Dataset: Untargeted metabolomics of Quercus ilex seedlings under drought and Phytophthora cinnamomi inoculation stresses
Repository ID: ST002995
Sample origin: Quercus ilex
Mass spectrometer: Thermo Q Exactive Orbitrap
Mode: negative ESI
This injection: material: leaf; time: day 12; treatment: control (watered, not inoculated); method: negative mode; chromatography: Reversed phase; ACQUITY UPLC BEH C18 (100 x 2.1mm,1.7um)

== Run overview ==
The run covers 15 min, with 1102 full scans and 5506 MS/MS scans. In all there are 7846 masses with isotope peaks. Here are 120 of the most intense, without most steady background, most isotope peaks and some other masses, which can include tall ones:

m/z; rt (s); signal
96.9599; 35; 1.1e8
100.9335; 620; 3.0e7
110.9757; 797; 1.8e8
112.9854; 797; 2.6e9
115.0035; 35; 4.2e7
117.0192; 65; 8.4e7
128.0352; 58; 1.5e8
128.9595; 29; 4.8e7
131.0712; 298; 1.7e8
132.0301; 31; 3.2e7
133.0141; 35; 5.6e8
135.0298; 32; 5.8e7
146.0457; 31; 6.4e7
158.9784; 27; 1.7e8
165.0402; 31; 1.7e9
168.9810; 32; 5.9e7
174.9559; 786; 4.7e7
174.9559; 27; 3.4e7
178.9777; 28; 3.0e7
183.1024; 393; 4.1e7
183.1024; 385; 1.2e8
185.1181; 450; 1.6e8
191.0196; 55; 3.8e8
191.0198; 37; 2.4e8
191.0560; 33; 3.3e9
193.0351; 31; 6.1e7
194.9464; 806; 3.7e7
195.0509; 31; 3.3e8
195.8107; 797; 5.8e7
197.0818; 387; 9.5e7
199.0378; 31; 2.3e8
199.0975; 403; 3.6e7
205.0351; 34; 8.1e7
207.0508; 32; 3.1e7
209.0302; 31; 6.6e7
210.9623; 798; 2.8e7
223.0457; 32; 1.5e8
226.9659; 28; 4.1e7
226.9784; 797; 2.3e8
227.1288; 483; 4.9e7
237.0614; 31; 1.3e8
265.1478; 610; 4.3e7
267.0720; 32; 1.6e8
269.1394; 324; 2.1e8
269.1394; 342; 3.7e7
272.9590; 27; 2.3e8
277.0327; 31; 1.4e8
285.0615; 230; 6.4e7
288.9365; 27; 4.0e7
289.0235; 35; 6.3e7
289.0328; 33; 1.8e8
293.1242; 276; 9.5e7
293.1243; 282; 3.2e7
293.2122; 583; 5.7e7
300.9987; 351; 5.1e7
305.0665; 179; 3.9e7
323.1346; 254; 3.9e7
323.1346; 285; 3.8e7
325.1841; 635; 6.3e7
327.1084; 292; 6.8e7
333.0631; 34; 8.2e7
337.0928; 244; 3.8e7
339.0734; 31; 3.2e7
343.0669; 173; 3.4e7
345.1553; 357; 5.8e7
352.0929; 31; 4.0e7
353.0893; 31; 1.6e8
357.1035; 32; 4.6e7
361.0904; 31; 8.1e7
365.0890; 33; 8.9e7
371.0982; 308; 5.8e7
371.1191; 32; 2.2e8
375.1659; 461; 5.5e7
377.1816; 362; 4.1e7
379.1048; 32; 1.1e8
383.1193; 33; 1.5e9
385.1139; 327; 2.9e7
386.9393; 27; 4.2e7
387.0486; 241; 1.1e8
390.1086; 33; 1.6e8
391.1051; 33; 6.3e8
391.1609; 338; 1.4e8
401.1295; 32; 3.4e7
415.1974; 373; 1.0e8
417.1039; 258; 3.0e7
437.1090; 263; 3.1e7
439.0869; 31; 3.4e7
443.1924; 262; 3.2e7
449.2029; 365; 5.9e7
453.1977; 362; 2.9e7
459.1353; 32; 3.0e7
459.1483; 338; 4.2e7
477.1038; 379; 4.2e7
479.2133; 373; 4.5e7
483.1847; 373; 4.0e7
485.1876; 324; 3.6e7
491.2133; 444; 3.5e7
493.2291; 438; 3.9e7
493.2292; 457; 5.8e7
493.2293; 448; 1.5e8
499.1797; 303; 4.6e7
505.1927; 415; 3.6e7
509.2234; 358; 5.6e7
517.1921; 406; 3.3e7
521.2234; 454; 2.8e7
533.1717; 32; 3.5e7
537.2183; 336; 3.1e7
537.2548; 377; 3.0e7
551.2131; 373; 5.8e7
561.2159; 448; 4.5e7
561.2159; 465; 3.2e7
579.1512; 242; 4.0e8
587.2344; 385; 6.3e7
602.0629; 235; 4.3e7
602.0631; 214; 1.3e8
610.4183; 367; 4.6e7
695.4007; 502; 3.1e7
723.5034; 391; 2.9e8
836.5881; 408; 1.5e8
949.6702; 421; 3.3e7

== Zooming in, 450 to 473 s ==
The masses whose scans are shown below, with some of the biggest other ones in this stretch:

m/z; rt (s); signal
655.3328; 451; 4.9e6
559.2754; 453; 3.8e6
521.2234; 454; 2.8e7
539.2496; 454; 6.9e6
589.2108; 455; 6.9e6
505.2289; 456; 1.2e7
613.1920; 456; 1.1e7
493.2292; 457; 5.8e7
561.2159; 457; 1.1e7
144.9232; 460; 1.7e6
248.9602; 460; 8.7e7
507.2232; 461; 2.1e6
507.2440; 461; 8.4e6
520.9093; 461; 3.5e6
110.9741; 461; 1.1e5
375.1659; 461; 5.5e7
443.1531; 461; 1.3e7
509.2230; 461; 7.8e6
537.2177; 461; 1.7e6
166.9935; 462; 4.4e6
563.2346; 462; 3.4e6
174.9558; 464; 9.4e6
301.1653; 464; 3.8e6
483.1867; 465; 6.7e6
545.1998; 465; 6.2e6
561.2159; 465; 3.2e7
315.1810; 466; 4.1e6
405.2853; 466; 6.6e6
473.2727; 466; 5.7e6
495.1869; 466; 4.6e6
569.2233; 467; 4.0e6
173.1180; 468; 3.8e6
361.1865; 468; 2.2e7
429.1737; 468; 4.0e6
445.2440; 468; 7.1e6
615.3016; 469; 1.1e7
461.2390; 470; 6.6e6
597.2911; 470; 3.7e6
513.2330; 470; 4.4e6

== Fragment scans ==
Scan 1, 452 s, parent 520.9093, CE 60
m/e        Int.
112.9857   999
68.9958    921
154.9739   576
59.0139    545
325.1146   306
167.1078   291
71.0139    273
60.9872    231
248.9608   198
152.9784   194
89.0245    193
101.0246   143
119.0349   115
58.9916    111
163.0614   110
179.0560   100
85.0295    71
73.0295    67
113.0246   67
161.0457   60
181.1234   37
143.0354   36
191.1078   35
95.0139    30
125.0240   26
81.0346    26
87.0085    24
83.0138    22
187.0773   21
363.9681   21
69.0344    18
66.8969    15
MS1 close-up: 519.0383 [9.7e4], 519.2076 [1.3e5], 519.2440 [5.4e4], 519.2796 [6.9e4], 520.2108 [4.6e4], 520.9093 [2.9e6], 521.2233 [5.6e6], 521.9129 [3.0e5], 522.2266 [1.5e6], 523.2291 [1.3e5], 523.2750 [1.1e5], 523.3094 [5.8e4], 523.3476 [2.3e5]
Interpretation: Likely inorganic or metal-containing ion. A better scan would help confirm this. The spectrum may be mixed.

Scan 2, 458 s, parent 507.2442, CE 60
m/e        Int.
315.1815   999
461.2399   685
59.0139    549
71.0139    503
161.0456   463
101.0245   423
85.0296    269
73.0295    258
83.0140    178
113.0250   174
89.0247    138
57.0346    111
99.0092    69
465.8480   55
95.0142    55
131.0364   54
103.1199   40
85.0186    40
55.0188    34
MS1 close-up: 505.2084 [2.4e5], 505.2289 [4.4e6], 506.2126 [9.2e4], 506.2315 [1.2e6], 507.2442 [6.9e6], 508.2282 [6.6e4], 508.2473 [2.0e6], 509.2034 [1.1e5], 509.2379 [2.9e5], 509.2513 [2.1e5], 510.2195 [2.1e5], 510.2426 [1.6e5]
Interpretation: The ion is C23H39O12-.
Fragment ions: 461.2399 C22H37O10- (CH2O2 lost); 315.1815 C16H27O6-; 161.0456 C6H9O5-; 113.0250 C5H5O3-; 101.0245 C4H5O3-; 99.0092 C4H3O3-; 95.0142 C5H3O2-; 89.0247 C3H5O3-; 85.0296 C4H5O2-; 83.0140 C4H3O2-; 73.0295 C3H5O2-; 71.0139 C3H3O2-; 59.0139 C2H3O2-; 57.0346 C3H5O-

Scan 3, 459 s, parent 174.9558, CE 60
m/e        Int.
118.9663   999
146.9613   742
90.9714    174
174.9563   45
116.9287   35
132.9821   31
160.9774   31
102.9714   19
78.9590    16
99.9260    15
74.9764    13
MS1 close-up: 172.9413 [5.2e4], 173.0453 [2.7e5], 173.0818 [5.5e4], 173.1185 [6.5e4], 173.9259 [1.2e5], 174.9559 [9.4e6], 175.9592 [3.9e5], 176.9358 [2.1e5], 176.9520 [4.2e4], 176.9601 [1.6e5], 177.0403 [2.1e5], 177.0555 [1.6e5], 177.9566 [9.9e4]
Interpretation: Probably not a sample metabolite as such: calcium adduct ion, CaC3H3O6-.

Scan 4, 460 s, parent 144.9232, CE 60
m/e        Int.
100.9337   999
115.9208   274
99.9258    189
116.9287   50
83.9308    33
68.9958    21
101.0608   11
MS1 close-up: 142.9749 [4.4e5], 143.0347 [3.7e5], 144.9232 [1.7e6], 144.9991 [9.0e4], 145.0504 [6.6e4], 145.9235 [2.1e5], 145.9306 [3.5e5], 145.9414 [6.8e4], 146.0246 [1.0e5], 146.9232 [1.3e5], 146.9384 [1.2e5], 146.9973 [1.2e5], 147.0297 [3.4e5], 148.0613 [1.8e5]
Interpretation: Likely inorganic or metal-containing ion.

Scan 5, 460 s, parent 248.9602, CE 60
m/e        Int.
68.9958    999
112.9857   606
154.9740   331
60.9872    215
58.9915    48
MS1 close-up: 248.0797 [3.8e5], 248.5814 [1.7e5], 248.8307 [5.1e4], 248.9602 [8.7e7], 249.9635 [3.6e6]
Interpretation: Likely inorganic or metal-containing ion.

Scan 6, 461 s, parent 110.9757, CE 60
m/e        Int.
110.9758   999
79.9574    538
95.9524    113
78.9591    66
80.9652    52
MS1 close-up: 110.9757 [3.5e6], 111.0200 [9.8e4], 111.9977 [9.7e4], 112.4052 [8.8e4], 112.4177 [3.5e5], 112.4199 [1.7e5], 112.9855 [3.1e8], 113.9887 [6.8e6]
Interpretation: Likely Methyl bisulfate, COS(=O)(=O)O (CH4O4S, [M-H]-). Class: Organic sulfuric acids and derivatives.
Candidates for CH4O4S [M-H]-, with the chance of each: 0.81 Methyl bisulfate, COS(=O)(=O)O; 0.19 not listed
Fragment ions: 110.9758 CH3O4S- (precursor); 80.9652 HO3S- (CH2O lost)

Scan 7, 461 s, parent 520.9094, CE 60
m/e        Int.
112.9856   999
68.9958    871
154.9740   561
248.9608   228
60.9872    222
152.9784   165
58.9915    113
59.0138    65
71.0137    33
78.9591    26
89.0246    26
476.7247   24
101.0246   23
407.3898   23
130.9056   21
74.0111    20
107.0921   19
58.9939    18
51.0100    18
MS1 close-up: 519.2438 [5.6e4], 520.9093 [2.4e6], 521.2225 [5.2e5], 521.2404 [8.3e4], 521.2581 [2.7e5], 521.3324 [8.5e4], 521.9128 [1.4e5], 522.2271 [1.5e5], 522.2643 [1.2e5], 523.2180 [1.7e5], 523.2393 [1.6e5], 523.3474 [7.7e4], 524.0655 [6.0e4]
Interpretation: Likely inorganic or metal-containing ion.

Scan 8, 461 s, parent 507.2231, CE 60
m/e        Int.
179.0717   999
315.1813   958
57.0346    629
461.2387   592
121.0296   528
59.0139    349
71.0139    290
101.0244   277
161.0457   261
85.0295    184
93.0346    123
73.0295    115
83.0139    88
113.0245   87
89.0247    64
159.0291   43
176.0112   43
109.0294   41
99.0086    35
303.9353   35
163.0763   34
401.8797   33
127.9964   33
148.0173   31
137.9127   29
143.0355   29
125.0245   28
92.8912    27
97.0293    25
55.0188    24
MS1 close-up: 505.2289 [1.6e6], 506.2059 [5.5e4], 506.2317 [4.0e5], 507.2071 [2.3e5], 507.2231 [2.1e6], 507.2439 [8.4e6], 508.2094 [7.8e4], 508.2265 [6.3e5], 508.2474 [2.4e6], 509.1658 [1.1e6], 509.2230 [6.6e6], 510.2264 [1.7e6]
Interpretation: Tentative composition C26H35O10-. The spectrum may be mixed.
Fragment ions: 315.1813 C16H27O6-; 179.0717 C10H11O3-; 161.0457 C6H9O5-; 159.0291 C6H7O5-; 121.0296 C7H5O2-; 113.0245 C5H5O3-; 109.0294 C6H5O2-; 101.0244 C4H5O3-; 93.0346 C6H5O-; 89.0247 C3H5O3-; 85.0295 C4H5O2-; 83.0139 C4H3O2-; 73.0295 C3H5O2-; 71.0139 C3H3O2-; 59.0139 C2H3O2-; 57.0346 C3H5O-

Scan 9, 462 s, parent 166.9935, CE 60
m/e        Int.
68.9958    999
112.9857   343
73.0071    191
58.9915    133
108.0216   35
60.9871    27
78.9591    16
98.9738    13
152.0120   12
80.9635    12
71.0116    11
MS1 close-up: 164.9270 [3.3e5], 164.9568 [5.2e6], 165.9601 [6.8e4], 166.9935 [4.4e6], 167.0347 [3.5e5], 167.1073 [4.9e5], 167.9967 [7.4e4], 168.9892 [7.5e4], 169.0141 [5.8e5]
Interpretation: Likely Hexafluoro-2-propanol, OC(C(F)(F)F)C(F)(F)F (C3H2F6O, [M-H]-).
Candidates for C3H2F6O [M-H]-, with the chance of each: 0.72 Hexafluoro-2-propanol, OC(C(F)(F)F)C(F)(F)F; 0.28 not listed
Fragment ions: 68.9958 CF3- (C2HF3O lost)

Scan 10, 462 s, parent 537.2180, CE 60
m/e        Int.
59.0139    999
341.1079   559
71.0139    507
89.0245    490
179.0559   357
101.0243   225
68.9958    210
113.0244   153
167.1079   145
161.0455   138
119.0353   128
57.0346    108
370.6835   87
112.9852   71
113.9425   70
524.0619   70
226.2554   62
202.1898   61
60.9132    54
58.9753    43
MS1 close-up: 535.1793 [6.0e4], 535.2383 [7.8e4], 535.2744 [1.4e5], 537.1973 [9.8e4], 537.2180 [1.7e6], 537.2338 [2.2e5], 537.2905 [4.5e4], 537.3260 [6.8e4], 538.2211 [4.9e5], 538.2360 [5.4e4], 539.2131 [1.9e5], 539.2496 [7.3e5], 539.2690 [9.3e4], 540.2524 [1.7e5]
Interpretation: The ion is C23H37O14-.
Fragment ions: 179.0559 C6H11O6-; 167.1079 C10H15O2-; 161.0455 C6H9O5-; 119.0353 C4H7O4-; 113.0244 C5H5O3-; 101.0243 C4H5O3-; 89.0245 C3H5O3-; 71.0139 C3H3O2-; 59.0139 C2H3O2-; 57.0346 C3H5O-

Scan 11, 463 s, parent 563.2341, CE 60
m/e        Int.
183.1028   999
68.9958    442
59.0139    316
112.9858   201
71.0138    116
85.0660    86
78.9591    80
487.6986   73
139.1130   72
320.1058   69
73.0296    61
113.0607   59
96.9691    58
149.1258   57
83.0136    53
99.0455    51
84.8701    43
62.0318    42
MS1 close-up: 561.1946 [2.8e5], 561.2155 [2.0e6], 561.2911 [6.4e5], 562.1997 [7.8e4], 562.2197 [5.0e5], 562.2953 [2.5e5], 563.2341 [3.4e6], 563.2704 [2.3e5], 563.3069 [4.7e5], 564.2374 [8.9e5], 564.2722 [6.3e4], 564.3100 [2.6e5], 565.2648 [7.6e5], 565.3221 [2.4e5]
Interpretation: Tentative composition C25H39O14-.
Fragment ions: 183.1028 C10H15O3-; 139.1130 C9H15O-; 113.0607 C6H9O2-; 99.0455 C5H7O2-; 85.0660 C5H9O-; 83.0136 C4H3O2-; 73.0296 C3H5O2-; 71.0138 C3H3O2-; 59.0139 C2H3O2-

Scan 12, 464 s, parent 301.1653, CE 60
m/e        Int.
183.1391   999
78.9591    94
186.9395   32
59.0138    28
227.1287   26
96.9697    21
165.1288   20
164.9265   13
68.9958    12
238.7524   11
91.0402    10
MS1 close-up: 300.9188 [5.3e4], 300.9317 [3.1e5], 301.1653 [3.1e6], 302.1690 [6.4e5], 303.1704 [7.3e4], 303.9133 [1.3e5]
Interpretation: Ion C15H25O6-, likely [M-H]- of C15H26O6; structure open.
Fragment ions: 183.1391 C11H19O2-

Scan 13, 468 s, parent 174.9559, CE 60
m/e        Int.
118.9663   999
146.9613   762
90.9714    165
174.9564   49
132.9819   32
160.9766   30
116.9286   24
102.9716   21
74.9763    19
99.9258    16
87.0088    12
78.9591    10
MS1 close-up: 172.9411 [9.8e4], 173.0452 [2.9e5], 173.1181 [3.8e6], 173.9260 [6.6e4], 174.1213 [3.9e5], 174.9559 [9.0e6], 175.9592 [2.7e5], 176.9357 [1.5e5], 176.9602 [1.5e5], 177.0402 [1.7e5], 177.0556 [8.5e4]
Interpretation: Probably not a sample metabolite as such: calcium adduct ion, CaC3H3O6-.

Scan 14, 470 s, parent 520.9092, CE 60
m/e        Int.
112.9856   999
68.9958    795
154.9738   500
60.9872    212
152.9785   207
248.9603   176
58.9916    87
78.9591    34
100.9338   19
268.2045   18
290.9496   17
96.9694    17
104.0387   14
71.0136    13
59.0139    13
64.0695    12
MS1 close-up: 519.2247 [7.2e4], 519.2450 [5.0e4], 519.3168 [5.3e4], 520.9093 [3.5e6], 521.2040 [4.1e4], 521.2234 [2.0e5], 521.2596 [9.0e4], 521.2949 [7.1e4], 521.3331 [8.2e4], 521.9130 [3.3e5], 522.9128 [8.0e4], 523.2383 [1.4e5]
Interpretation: Likely inorganic or metal-containing ion.

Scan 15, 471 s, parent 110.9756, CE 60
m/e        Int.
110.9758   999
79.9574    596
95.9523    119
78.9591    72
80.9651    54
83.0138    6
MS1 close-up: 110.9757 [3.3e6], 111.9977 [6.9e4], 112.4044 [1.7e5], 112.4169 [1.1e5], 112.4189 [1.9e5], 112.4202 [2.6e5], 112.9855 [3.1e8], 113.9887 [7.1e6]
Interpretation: Likely Methyl bisulfate, COS(=O)(=O)O (CH4O4S, [M-H]-).
Candidates for CH4O4S [M-H]-, with the chance of each: 0.81 Methyl bisulfate, COS(=O)(=O)O; 0.19 not listed
Fragment ions: 110.9758 CH3O4S- (precursor); 80.9651 HO3S- (CH2O lost)

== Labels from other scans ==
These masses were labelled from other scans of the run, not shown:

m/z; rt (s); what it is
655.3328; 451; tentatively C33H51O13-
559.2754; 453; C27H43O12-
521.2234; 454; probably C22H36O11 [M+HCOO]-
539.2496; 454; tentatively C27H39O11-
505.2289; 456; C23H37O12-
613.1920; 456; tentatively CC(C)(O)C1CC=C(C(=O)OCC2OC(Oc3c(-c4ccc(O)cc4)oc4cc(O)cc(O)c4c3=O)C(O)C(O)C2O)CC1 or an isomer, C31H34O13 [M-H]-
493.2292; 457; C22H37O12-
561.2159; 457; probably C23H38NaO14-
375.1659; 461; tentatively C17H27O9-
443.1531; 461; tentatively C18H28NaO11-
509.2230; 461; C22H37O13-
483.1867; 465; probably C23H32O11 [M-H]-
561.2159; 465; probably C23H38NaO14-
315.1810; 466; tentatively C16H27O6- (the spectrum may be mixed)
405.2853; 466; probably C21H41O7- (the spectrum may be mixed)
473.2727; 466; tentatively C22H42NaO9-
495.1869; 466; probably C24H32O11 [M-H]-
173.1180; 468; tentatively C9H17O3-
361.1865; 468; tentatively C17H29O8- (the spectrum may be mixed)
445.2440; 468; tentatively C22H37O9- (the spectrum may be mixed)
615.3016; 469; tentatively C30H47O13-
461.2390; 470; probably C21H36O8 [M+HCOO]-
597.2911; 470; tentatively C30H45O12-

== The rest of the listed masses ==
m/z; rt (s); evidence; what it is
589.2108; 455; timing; probably [M+HCOO+HCOONa]- of the molecule that gives 521.2234 (C22H36O11)
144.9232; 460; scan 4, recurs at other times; probably an inorganic or metal-containing ion (perhaps background, or a peak's tail)
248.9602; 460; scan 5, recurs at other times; probably an inorganic or metal-containing ion (perhaps background, or a peak's tail)
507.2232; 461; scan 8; tentatively C26H35O10- (the spectrum may be mixed)
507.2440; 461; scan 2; C23H39O12-
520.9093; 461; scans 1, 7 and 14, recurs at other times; probably an inorganic or metal-containing ion (perhaps background, or a peak's tail)
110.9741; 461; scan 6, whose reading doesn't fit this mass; unknown
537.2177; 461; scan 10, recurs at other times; C23H37O14- (perhaps background, or a peak's tail)
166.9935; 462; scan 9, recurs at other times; likely Hexafluoro-2-propanol, C3H2F6O [M-H]- (perhaps background, or a peak's tail)
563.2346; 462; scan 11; tentatively C25H39O14-
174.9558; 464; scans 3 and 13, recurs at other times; probably a calcium adduct ion (perhaps background, or a peak's tail)
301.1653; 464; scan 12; probably C15H26O6 [M-H]-
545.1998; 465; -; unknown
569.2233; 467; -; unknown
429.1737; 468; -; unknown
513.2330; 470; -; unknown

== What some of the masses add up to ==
- At 454 s, 2 masses probably come from one molecule, C22H36O11: 521.2234 [M+HCOO]- and 589.2108 [M+HCOO+HCOONa]-.